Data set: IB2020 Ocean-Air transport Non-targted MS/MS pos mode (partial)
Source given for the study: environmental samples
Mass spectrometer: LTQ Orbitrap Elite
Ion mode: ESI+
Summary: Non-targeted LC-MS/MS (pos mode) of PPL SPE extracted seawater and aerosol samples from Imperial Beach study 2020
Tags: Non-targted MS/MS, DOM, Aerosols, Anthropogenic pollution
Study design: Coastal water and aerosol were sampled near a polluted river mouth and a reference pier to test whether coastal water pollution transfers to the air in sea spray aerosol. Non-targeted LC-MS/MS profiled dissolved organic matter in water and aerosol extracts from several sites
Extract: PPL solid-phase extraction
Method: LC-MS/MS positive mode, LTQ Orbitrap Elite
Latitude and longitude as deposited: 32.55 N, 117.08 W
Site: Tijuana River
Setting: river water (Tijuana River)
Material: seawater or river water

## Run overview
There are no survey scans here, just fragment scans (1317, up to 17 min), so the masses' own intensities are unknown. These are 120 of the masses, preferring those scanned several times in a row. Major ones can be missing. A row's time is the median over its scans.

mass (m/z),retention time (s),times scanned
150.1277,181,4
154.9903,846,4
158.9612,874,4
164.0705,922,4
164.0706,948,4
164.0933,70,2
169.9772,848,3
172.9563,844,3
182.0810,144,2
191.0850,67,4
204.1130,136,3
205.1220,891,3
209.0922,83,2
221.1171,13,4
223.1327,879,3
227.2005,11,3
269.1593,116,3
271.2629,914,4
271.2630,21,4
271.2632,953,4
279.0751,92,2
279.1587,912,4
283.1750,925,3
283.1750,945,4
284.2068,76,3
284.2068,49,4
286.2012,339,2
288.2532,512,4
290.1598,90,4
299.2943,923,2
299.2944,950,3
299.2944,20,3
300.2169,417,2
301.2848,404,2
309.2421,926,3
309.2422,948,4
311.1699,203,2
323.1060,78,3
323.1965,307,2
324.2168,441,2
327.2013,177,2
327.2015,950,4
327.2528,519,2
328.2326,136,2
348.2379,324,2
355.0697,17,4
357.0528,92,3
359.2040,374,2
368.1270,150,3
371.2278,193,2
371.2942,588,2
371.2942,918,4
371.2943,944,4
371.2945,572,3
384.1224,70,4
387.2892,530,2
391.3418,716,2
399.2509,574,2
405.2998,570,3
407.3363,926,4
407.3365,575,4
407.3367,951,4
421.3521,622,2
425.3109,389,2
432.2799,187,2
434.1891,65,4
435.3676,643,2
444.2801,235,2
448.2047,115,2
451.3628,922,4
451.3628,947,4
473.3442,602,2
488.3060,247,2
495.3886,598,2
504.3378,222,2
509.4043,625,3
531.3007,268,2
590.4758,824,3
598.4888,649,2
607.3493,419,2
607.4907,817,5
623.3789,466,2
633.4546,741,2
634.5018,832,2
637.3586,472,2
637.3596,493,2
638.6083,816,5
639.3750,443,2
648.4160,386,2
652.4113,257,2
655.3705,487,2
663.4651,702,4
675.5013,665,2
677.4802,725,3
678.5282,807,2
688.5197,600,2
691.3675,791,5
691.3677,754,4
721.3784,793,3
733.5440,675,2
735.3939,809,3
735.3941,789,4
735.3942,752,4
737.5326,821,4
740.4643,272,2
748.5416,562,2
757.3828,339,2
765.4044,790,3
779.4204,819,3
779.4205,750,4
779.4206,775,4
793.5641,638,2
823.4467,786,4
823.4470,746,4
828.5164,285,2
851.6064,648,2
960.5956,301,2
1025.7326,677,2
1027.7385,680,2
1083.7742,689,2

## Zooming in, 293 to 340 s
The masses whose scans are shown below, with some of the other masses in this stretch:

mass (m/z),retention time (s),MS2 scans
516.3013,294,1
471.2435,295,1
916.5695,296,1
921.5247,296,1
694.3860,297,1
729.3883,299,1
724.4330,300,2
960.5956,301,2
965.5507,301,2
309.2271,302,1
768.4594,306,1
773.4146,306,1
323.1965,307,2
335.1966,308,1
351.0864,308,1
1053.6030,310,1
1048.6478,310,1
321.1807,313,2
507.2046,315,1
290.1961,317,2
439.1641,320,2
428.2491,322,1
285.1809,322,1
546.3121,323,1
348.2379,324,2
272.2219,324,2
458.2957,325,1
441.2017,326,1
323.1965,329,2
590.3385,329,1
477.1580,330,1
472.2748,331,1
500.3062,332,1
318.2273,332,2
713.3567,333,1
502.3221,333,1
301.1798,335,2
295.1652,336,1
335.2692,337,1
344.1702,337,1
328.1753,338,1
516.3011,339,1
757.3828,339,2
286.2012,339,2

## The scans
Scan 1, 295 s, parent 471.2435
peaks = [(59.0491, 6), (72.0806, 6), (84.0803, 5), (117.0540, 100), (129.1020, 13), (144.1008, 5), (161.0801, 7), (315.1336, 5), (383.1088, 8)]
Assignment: Low-mass fragments fit 161.0801 C7H13O4+, 129.1020 C6H13N2O+, 117.0540 C5H9O3+, 84.0803 C5H10N+, 72.0806 C4H10N+, 59.0491 C3H7O+. Formula: undetermined. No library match.

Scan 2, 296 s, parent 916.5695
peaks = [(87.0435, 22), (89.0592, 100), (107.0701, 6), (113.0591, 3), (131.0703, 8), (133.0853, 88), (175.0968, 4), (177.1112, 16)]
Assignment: [M+NH4]+ of C40H82O21, probably OCCOCCOCCOCCOCCOCCOCCOCCOCCOCCOCCOCCOCCOCCOCCOCCOCCOCCOCCOCCO.
Peak formulas, by exact mass: 177.1112 = C8H17O4+ (*CCOCCOCCOCCO) | 133.0853 = C6H13O3+ (*CCOCCOCCO) | 131.0703 = C6H11O3+ | 107.0701 = C4H11O3+ (*OCCOCCO) | 89.0592 = C4H9O2+ (*CCOCCO) | 87.0435 = C4H7O2+
Candidates for C40H82O21 [M+NH4]+, with the chance of each: OCCOCCOCCOCCOCCOCCOCCOCCOCCOCCOCCOCCOCCOCCOCCOCCOCCOCCOCCOCCO (77%) | not listed (23%)

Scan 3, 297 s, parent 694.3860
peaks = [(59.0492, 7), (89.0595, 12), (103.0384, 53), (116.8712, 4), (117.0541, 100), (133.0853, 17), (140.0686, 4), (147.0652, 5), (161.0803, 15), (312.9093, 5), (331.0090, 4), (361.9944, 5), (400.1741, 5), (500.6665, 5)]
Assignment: [M+NH4]+ of C29H56O17; best candidate, uncertain: COC(=O)COCCOCCOCCOCCOCCOCCOCCOCCOCCOCCOCCOCCOCC(=O)O.
Peak formulas, by exact mass: 161.0803 = C7H13O4+ | 147.0652 = C6H11O4+ | 133.0853 = C6H13O3+ | 117.0541 = C5H9O3+ | 103.0384 = C4H7O3+ | 89.0595 = C4H9O2+ | 59.0492 = C3H7O+
Candidates for C29H56O17 [M+NH4]+, with the chance of each: COC(=O)COCCOCCOCCOCCOCCOCCOCCOCCOCCOCCOCCOCCOCC(=O)O (59%) | not listed (41%)

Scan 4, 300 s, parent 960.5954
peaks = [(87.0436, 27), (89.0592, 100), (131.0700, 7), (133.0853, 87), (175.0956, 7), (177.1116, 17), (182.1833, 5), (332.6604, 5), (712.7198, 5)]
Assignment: [M+NH4]+ of C42H86O22, probably OCCOCCOCCOCCOCCOCCOCCOCCOCCOCCOCCOCCOCCOCCOCCOCCOCCOCCOCCOCCOCCO.
Peak formulas, by exact mass: 177.1116 = C8H17O4+ (*CCOCCOCCOCCO) | 175.0956 = C8H15O4+ | 133.0853 = C6H13O3+ (*CCOCCOCCO) | 131.0700 = C6H11O3+ | 89.0592 = C4H9O2+ (*CCOCCO) | 87.0436 = C4H7O2+
Candidates for C42H86O22 [M+NH4]+, with the chance of each: OCCOCCOCCOCCOCCOCCOCCOCCOCCOCCOCCOCCOCCOCCOCCOCCOCCOCCOCCOCCOCCO (77%) | not listed (23%)

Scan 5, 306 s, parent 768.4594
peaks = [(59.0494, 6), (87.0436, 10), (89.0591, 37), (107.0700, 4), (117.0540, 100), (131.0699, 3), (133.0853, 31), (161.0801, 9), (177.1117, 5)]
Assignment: [M+NH4]+ of C33H66O18; best candidate, uncertain: COC(=O)COCCOCCOCCOCCOCCOCCOCCOCCOCCOCCOCCOCCOCCOCCOCCO. Likely class: Carboxylic acids and derivatives.
Peak formulas, by exact mass: 177.1117 = C8H17O4+ | 161.0801 = C7H13O4+ | 133.0853 = C6H13O3+ | 117.0540 = C5H9O3+ | 89.0591 = C4H9O2+ | 87.0436 = C4H7O2+ | 59.0494 = C3H7O+
Candidates for C33H66O18 [M+NH4]+, with the chance of each: COC(=O)COCCOCCOCCOCCOCCOCCOCCOCCOCCOCCOCCOCCOCCOCCOCCO (52%) | O=C(O)CCOCCOCCOCCOCCOCCOCCOCCOCCOCCOCCOCCOCCOCCOCCOCCO (9%) | not listed (39%)

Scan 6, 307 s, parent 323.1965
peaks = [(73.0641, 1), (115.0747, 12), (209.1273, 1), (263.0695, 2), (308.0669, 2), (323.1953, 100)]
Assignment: Ion C17H27N2O4+, likely [M+H]+ of C17H26N2O4; structure open.
Peak formulas, by exact mass: 323.1953 = C17H27N2O4+ (precursor) | 209.1273 = C11H17N2O2+ (C6H10O2 lost) | 115.0747 = C6H11O2+ | 73.0641 = C4H9O+

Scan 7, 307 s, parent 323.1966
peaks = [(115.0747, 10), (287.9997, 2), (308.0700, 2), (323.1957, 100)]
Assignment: The ion is C17H27N2O4+. This scan alone may not settle the call.
Peak formulas, by exact mass: 323.1957 = C17H27N2O4+ (precursor) | 115.0747 = C6H11O2+

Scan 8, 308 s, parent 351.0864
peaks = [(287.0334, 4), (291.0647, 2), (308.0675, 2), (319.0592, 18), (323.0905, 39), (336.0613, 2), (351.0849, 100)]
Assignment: The ion is C20H15O6+.
Peak formulas, by exact mass: 351.0849 = C20H15O6+ (precursor) | 323.0905 = C19H15O5+ (CO lost) | 319.0592 = C19H11O5+ (CH4O lost) | 291.0647 = C18H11O4+ (C2H4O2 lost)

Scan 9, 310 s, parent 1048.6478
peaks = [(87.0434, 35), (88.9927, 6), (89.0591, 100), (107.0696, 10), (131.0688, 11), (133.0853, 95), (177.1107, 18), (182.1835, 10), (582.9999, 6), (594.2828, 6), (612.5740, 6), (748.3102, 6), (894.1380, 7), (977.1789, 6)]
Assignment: [M+NH4]+ of C46H94O24; best candidate, uncertain: OCCOCCOCCOCCOCCOCCOCCOCCOCCOCCOCCOCCOCCOCCOCCOCCOCCOCCOCCOCCOCCOCCOCCO.
Peak formulas, by exact mass: 177.1107 = C8H17O4+ | 133.0853 = C6H13O3+ | 131.0688 = C6H11O3+ | 107.0696 = C4H11O3+ | 89.0591 = C4H9O2+ | 87.0434 = C4H7O2+
Candidates for C46H94O24 [M+NH4]+, with the chance of each: OCCOCCOCCOCCOCCOCCOCCOCCOCCOCCOCCOCCOCCOCCOCCOCCOCCOCCOCCOCCOCCOCCOCCO (64%) | not listed (36%)

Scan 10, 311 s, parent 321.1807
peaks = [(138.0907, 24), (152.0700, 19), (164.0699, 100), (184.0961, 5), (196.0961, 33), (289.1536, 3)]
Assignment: The ion is C17H25N2O4+. This scan alone may not settle the call.
Peak formulas, by exact mass: 196.0961 = C10H14NO3+ (C7H11NO lost) | 184.0961 = C9H14NO3+ (C8H11NO lost) | 164.0699 = C9H10NO2+ (C8H15NO2 lost) | 152.0700 = C8H10NO2+ (C9H15NO2 lost) | 138.0907 = C8H12NO+ (C9H13NO3 lost)

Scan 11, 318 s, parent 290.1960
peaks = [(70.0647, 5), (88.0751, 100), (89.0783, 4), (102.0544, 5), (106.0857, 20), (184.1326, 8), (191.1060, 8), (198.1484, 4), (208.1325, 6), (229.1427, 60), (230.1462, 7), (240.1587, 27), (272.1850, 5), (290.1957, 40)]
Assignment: Ion C14H28NO5+, likely [M+H]+ of C14H27NO5; structure open.
Peak formulas, by exact mass: 290.1957 = C14H28NO5+ (precursor) | 272.1850 = C14H26NO4+ (H2O lost) | 240.1587 = C13H22NO3+ | 229.1427 = C12H21O4+ (C2H7NO lost) | 208.1325 = C12H18NO2+ | 198.1484 = C11H20NO2+ (C3H8O3 lost) | 191.1060 = C12H15O2+ | 184.1326 = C10H18NO2+ (C4H10O3 lost) | 106.0857 = C4H12NO2+ (C10H16O3 lost) | 102.0544 = C4H8NO2+ (C10H20O3 lost) | 88.0751 = C4H10NO+ | 70.0647 = C4H8N+
Candidates for C14H27NO5 [M+H]+, with the chance of each: O=C(O)CCCCCCCCC(=O)OCCNCCO (in silico) (7%) | 10-[bis(2-hydroxyethyl)amino]-10-oxodecanoic acid, O=C(O)CCCCCCCCC(=O)N(CCO)CCO (in silico) (5%) | not listed (88%)

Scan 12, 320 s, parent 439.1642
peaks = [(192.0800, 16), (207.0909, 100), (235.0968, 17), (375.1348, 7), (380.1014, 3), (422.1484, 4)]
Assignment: [M+H]+ of C22H23ClN6O2; a weak lead is CC(O)CCc1nc(Cl)c(CO)n1Cc1ccc(-c2ccccc2-c2nn[nH]n2)cc1 or something close to it.
Peak formulas, by exact mass: 235.0968 = C14H11N4+ | 207.0909 = C14H11N2+ | 192.0800 = C14H10N+
Candidates for C22H23ClN6O2 [M+H]+, with the chance of each: CC(O)CCc1nc(Cl)c(CO)n1Cc1ccc(-c2ccccc2-c2nn[nH]n2)cc1 (41%) | CCCC(O)c1nc(Cl)c(CO)n1Cc1ccc(-c2ccccc2-c2nn[nH]n2)cc1 (6%) | not listed (53%)

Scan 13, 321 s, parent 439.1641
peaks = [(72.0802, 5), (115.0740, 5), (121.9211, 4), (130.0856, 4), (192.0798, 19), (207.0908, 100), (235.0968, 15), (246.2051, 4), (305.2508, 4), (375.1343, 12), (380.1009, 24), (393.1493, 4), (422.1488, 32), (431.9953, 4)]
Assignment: Ion C22H24ClN6O2+, likely [M+H]+ of C22H23ClN6O2; structure open.
Peak formulas, by exact mass: 380.1009 = C20H17ClN4O2+• | 235.0968 = C14H11N4+ | 207.0908 = C14H11N2+ | 192.0798 = C14H10N+ | 115.0740 = C6H11O2+ | 72.0802 = C4H10N+
Candidates for C22H23ClN6O2 [M+H]+, with the chance of each: CCCC(O)c1nc(Cl)c(CO)n1Cc1ccc(-c2ccccc2-c2nn[nH]n2)cc1 (18%) | CC(O)CCc1nc(Cl)c(CO)n1Cc1ccc(-c2ccccc2-c2nn[nH]n2)cc1 (13%) | CCCCc1nc(Cl)c(C(O)O)n1Cc1ccc(-c2ccccc2-c2nn[nH]n2)cc1 (6%) | not listed (63%)

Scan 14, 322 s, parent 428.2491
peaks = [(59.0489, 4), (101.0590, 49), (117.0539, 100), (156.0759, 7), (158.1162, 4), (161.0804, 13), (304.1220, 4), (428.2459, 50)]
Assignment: Ion C18H38NO10+, likely [M+NH4]+ of C18H34O10; structure open.
Peak formulas, by exact mass: 428.2459 = C18H38NO10+ (precursor) | 304.1220 = C9H22NO10+ (C9H16 lost) | 161.0804 = C7H13O4+ | 117.0539 = C5H9O3+ | 101.0590 = C5H9O2+ | 59.0489 = C3H7O+
Candidates for C18H34O10 [M+NH4]+, with the chance of each: COC(=O)COCCOCCOCCOCCOCCOCCOCC(C)=O (in silico) (7%) | CCOC(=O)CCOCCOCCOCCOCCOCCOCC(=O)OC (6%) | not listed (87%)

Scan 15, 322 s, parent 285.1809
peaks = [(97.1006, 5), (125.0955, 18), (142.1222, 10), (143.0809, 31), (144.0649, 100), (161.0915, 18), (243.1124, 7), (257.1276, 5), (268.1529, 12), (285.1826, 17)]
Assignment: Ion C14H25N2O4+, likely [M+H]+ of C14H24N2O4; structure open.
Peak formulas, by exact mass: 285.1826 = C14H25N2O4+ (precursor) | 268.1529 = C14H22NO4+ (NH3 lost) | 161.0915 = C6H13N2O3+ (C8H12O lost) | 144.0649 = C6H10NO3+ (C8H15NO lost) | 143.0809 = C6H11N2O2+ (C8H14O2 lost) | 142.1222 = C8H16NO+ (C6H9NO3 lost) | 125.0955 = C8H13O+ (C6H12N2O3 lost) | 97.1006 = C7H13+ (C7H12N2O4 lost)
Candidates, with the chance of each: CCCCCC=CC(=O)NC(CCC(N)=O)C(=O)OC as [M+H]+ (in silico) (15%) | CCCCCC(O)CC(=O)NC(CCC(N)=O)C(=O)OC as [M+H-H2O]+ (in silico) (5%) | not listed (80%)

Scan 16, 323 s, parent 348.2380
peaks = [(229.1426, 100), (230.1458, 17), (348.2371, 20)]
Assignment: Best ion formula, uncertain: C17H34NO6+.
Peak formulas, by exact mass: 348.2371 = C17H34NO6+ (precursor) | 229.1426 = C12H21O4+ (C5H13NO2 lost)

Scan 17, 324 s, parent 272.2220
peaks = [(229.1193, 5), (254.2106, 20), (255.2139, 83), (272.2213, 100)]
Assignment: The ion is C15H30NO3+.

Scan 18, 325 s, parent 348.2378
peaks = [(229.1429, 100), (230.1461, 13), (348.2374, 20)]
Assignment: Best ion formula, uncertain: C17H34NO6+.
Peak formulas, by exact mass: 348.2374 = C17H34NO6+ (precursor) | 229.1429 = C12H21O4+ (C5H13NO2 lost)

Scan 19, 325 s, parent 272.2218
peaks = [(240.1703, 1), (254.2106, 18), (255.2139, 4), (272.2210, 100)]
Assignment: Ion C15H30NO3+, likely [M+H]+ of C15H29NO3; structure open.
Peak formulas, by exact mass: 272.2210 = C15H30NO3+ (precursor) | 254.2106 = C15H28NO2+ (H2O lost)

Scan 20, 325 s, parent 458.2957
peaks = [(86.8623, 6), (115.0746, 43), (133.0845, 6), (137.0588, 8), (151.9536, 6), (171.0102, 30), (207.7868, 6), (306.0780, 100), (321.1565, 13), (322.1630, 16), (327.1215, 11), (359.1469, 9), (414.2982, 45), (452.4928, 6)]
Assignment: The ion is C20H44NO10+. This scan alone may not settle the call.

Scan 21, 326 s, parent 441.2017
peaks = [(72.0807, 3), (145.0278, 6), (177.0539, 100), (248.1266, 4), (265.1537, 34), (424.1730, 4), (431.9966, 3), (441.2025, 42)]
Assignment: Ion C24H29N2O6+, likely [M+H]+ of C24H28N2O6; structure open.
Peak formulas, by exact mass: 441.2025 = C24H29N2O6+ (precursor) | 424.1730 = C24H26NO6+ (NH3 lost) | 265.1537 = C14H21N2O3+ (C10H8O3 lost) | 248.1266 = C14H18NO3+ (C10H11NO3 lost) | 177.0539 = C10H9O3+ | 145.0278 = C9H5O2+

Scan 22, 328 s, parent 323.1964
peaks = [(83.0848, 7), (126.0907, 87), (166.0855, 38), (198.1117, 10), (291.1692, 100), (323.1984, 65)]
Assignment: Losses from the precursor: CH4O to 291.1692. Ranked ion formulas (unconfirmed): C17H27N2O4+ 0.62. If C17H27N2O4+: peaks explained: 291.1692 C16H23N2O3+, 198.1117 C10H16NO3+, 166.0855 C9H12NO2+, 126.0907 C7H12NO+, 83.0848 C6H11+. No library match.

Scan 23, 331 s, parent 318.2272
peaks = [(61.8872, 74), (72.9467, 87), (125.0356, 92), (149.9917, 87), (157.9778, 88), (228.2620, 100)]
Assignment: The ion is C16H32NO5+. This scan alone may not settle the call.

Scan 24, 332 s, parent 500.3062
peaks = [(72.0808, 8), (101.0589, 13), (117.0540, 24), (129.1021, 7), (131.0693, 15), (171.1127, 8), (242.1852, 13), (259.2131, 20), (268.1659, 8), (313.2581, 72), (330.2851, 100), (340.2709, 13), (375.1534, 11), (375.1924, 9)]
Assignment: Best ion formula, uncertain: C22H46NO11+. This scan alone may not settle the call.

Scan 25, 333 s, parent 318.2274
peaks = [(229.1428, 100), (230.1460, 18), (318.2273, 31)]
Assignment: The ion is C16H32NO5+. This scan alone may not settle the call.
Peak formulas, by exact mass: 318.2273 = C16H32NO5+ (precursor) | 229.1428 = C12H21O4+ (C4H11NO lost)

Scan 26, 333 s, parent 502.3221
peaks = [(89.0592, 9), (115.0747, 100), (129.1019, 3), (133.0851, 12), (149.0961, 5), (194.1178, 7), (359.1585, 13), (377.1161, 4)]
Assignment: Low-mass fragments fit 133.0851 C6H13O3+, 115.0747 C6H11O2+, 89.0592 C4H9O2+. Formula: undetermined. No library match.

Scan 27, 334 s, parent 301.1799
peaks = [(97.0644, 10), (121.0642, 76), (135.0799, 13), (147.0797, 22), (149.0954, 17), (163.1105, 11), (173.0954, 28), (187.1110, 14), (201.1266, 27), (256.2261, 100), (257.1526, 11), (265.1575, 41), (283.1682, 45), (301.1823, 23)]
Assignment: Ion C19H25O3+, likely [M+H]+ of C19H24O3; structure open.
Peak formulas, by exact mass: 283.1682 = C19H23O2+ (H2O lost) | 265.1575 = C19H21O+ (2 H2O lost) | 257.1526 = C17H21O2+ (C2H4O lost) | 201.1266 = C14H17O+ (C5H8O2 lost) | 187.1110 = C13H15O+ (C6H10O2 lost) | 173.0954 = C12H13O+ (C7H12O2 lost) | 163.1105 = C11H15O+ (C8H10O2 lost) | 149.0954 = C10H13O+ (C9H12O2 lost) | 147.0797 = C10H11O+ (C9H14O2 lost) | 135.0799 = C9H11O+ (C10H14O2 lost) | 121.0642 = C8H9O+ (C11H16O2 lost) | 97.0644 = C6H9O+
Candidates for C19H24O3 [M+H]+, with the chance of each: CC12C=CC(=O)C=C1CCC1C2C(O)CC2(C)C(=O)CCC12 (19%) | Testolactone, CC12CCC3C(CCC4=CC(=O)C=CC43C)C1CCC(=O)O2 (7%) | 14-Hydroxyandrosta-1,4-diene-3,17-dione, CC12C=CC(=O)C=C1CCC1C2CCC2(C)C(=O)CCC12O (6%) | CC12C=CC(=O)C=C1CCC1C2CC(O)C2(C)C(=O)CCC12 (3%) | not listed (65%)

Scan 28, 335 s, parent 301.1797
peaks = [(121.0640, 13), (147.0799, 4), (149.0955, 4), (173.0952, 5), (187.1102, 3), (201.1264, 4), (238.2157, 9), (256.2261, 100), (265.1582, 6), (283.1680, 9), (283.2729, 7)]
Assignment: Ion C19H25O3+, likely [M+H]+ of C19H24O3; structure open.

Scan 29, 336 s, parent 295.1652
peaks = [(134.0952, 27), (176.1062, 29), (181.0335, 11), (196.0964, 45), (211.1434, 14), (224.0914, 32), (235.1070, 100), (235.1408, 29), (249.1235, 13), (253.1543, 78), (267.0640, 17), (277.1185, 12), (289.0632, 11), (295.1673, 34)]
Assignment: The ion is C15H23N2O4+.
Peak formulas, by exact mass: 295.1673 = C15H23N2O4+ (precursor) | 253.1543 = C13H21N2O3+ (C2H2O lost) | 235.1070 = C12H15N2O3+ (C3H8O lost) | 224.0914 = C11H14NO4+ (C4H9N lost) | 211.1434 = C11H19N2O2+ (C4H4O2 lost) | 196.0964 = C10H14NO3+ (C5H9NO lost) | 176.1062 = C11H14NO+ (C4H9NO3 lost) | 134.0952 = C9H12N+ (C6H11NO4 lost)

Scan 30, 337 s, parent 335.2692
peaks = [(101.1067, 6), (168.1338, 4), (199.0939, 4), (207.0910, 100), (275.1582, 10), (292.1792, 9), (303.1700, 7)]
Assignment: The ion is C20H35N2O2+. This scan alone may not settle the call.

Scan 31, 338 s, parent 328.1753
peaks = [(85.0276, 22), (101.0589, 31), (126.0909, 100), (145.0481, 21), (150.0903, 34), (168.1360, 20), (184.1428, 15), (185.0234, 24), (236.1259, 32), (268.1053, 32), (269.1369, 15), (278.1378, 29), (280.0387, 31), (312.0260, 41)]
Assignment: Best ion formula, uncertain: C16H26NO6+.
Peak formulas, by exact mass: 278.1378 = C15H20NO4+ | 269.1369 = C14H21O5+ (C2H5NO lost) | 150.0903 = C9H12NO+ (C7H14O5 lost) | 145.0481 = C6H9O4+ (C10H17NO2 lost) | 126.0909 = C7H12NO+ | 101.0589 = C5H9O2+ | 85.0276 = C4H5O2+

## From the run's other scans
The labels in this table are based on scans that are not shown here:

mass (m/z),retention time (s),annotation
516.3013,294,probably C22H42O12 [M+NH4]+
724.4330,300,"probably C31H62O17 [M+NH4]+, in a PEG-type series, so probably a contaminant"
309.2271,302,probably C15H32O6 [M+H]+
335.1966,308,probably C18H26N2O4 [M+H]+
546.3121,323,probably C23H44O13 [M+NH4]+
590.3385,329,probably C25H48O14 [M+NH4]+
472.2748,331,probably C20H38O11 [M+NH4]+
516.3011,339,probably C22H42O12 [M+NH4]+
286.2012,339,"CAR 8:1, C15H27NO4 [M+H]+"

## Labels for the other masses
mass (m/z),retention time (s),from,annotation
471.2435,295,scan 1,unassigned
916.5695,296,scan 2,"likely OCCOCCOCCOCCOCCOCCOCCOCCOCCOCCOCCOCCOCCOCCOCCOCCOCCOCCOCCOCCO, C40H82O21 [M+NH4]+, usually a lab contaminant"
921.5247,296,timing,"probably [M+Na]+ of the molecule that gives 916.5695 (C40H82O21), usually a lab contaminant"
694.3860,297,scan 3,"tentatively COC(=O)COCCOCCOCCOCCOCCOCCOCCOCCOCCOCCOCCOCCOCC(=O)O, C29H56O17 [M+NH4]+, usually a lab contaminant"
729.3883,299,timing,"probably [M+Na]+ of the molecule that gives 724.4330 (C31H62O17), in a PEG-type series, so probably a contaminant"
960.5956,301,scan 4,"likely OCCOCCOCCOCCOCCOCCOCCOCCOCCOCCOCCOCCOCCOCCOCCOCCOCCOCCOCCOCCOCCO, C42H86O22 [M+NH4]+, usually a lab contaminant"
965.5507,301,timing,"probably [M+Na]+ of the molecule that gives 960.5956 (C42H86O22), usually a lab contaminant"
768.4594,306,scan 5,"tentatively COC(=O)COCCOCCOCCOCCOCCOCCOCCOCCOCCOCCOCCOCCOCCOCCOCCO, C33H66O18 [M+NH4]+, usually a lab contaminant"
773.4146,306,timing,"probably [M+Na]+ of the molecule that gives 768.4594 (C33H66O18), usually a lab contaminant"
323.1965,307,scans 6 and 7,probably C17H26N2O4 [M+H]+
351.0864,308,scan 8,C20H15O6+
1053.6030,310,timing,"probably [M+Na]+ of the molecule that gives 1048.6478 (C46H94O24), usually a lab contaminant"
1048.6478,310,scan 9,"tentatively OCCOCCOCCOCCOCCOCCOCCOCCOCCOCCOCCOCCOCCOCCOCCOCCOCCOCCOCCOCCOCCOCCOCCO, C46H94O24 [M+NH4]+, usually a lab contaminant"
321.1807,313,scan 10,probably C17H25N2O4+
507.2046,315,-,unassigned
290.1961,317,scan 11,probably C14H27NO5 [M+H]+
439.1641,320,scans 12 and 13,"tentatively CC(O)CCc1nc(Cl)c(CO)n1Cc1ccc(-c2ccccc2-c2nn[nH]n2)cc1 or an isomer, C22H23ClN6O2 [M+H]+"
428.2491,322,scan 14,probably C18H34O10 [M+NH4]+
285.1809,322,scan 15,probably C14H24N2O4 [M+H]+
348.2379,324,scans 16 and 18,tentatively C17H34NO6+
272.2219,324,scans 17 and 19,probably C15H29NO3 [M+H]+
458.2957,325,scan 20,probably C20H44NO10+
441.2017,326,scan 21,probably C24H28N2O6 [M+H]+
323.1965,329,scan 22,unassigned
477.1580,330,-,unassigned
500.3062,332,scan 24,tentatively C22H46NO11+
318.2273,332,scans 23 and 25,probably C16H32NO5+
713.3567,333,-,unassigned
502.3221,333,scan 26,unassigned
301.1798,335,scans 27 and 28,probably C19H24O3 [M+H]+
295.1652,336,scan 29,C15H23N2O4+
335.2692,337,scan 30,probably C20H35N2O2+
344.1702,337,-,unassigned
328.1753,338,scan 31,tentatively C16H26NO6+
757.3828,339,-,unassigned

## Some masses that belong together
- At 296 s, 2 masses probably come from one molecule, likely OCCOCCOCCOCCOCCOCCOCCOCCOCCOCCOCCOCCOCCOCCOCCOCCOCCOCCOCCOCCO (C40H82O21), usually a lab contaminant: 916.5695 [M+NH4]+ and 921.5247 [M+Na]+.
- At 300 s, 2 masses probably come from one molecule, C31H62O17, in a PEG-type series, so probably a contaminant: 724.4330 [M+NH4]+ and 729.3883 [M+Na]+.
- At 301 s, 2 masses probably come from one molecule, likely OCCOCCOCCOCCOCCOCCOCCOCCOCCOCCOCCOCCOCCOCCOCCOCCOCCOCCOCCOCCOCCO (C42H86O22), usually a lab contaminant: 960.5956 [M+NH4]+ and 965.5507 [M+Na]+.
- At 306 s, 2 masses probably come from one molecule, tentatively COC(=O)COCCOCCOCCOCCOCCOCCOCCOCCOCCOCCOCCOCCOCCOCCOCCO (C33H66O18), usually a lab contaminant: 768.4594 [M+NH4]+ and 773.4146 [M+Na]+.
- At 310 s, 2 masses probably come from one molecule, tentatively OCCOCCOCCOCCOCCOCCOCCOCCOCCOCCOCCOCCOCCOCCOCCOCCOCCOCCOCCOCCOCCOCCOCCO (C46H94O24), usually a lab contaminant: 1048.6478 [M+NH4]+ and 1053.6030 [M+Na]+.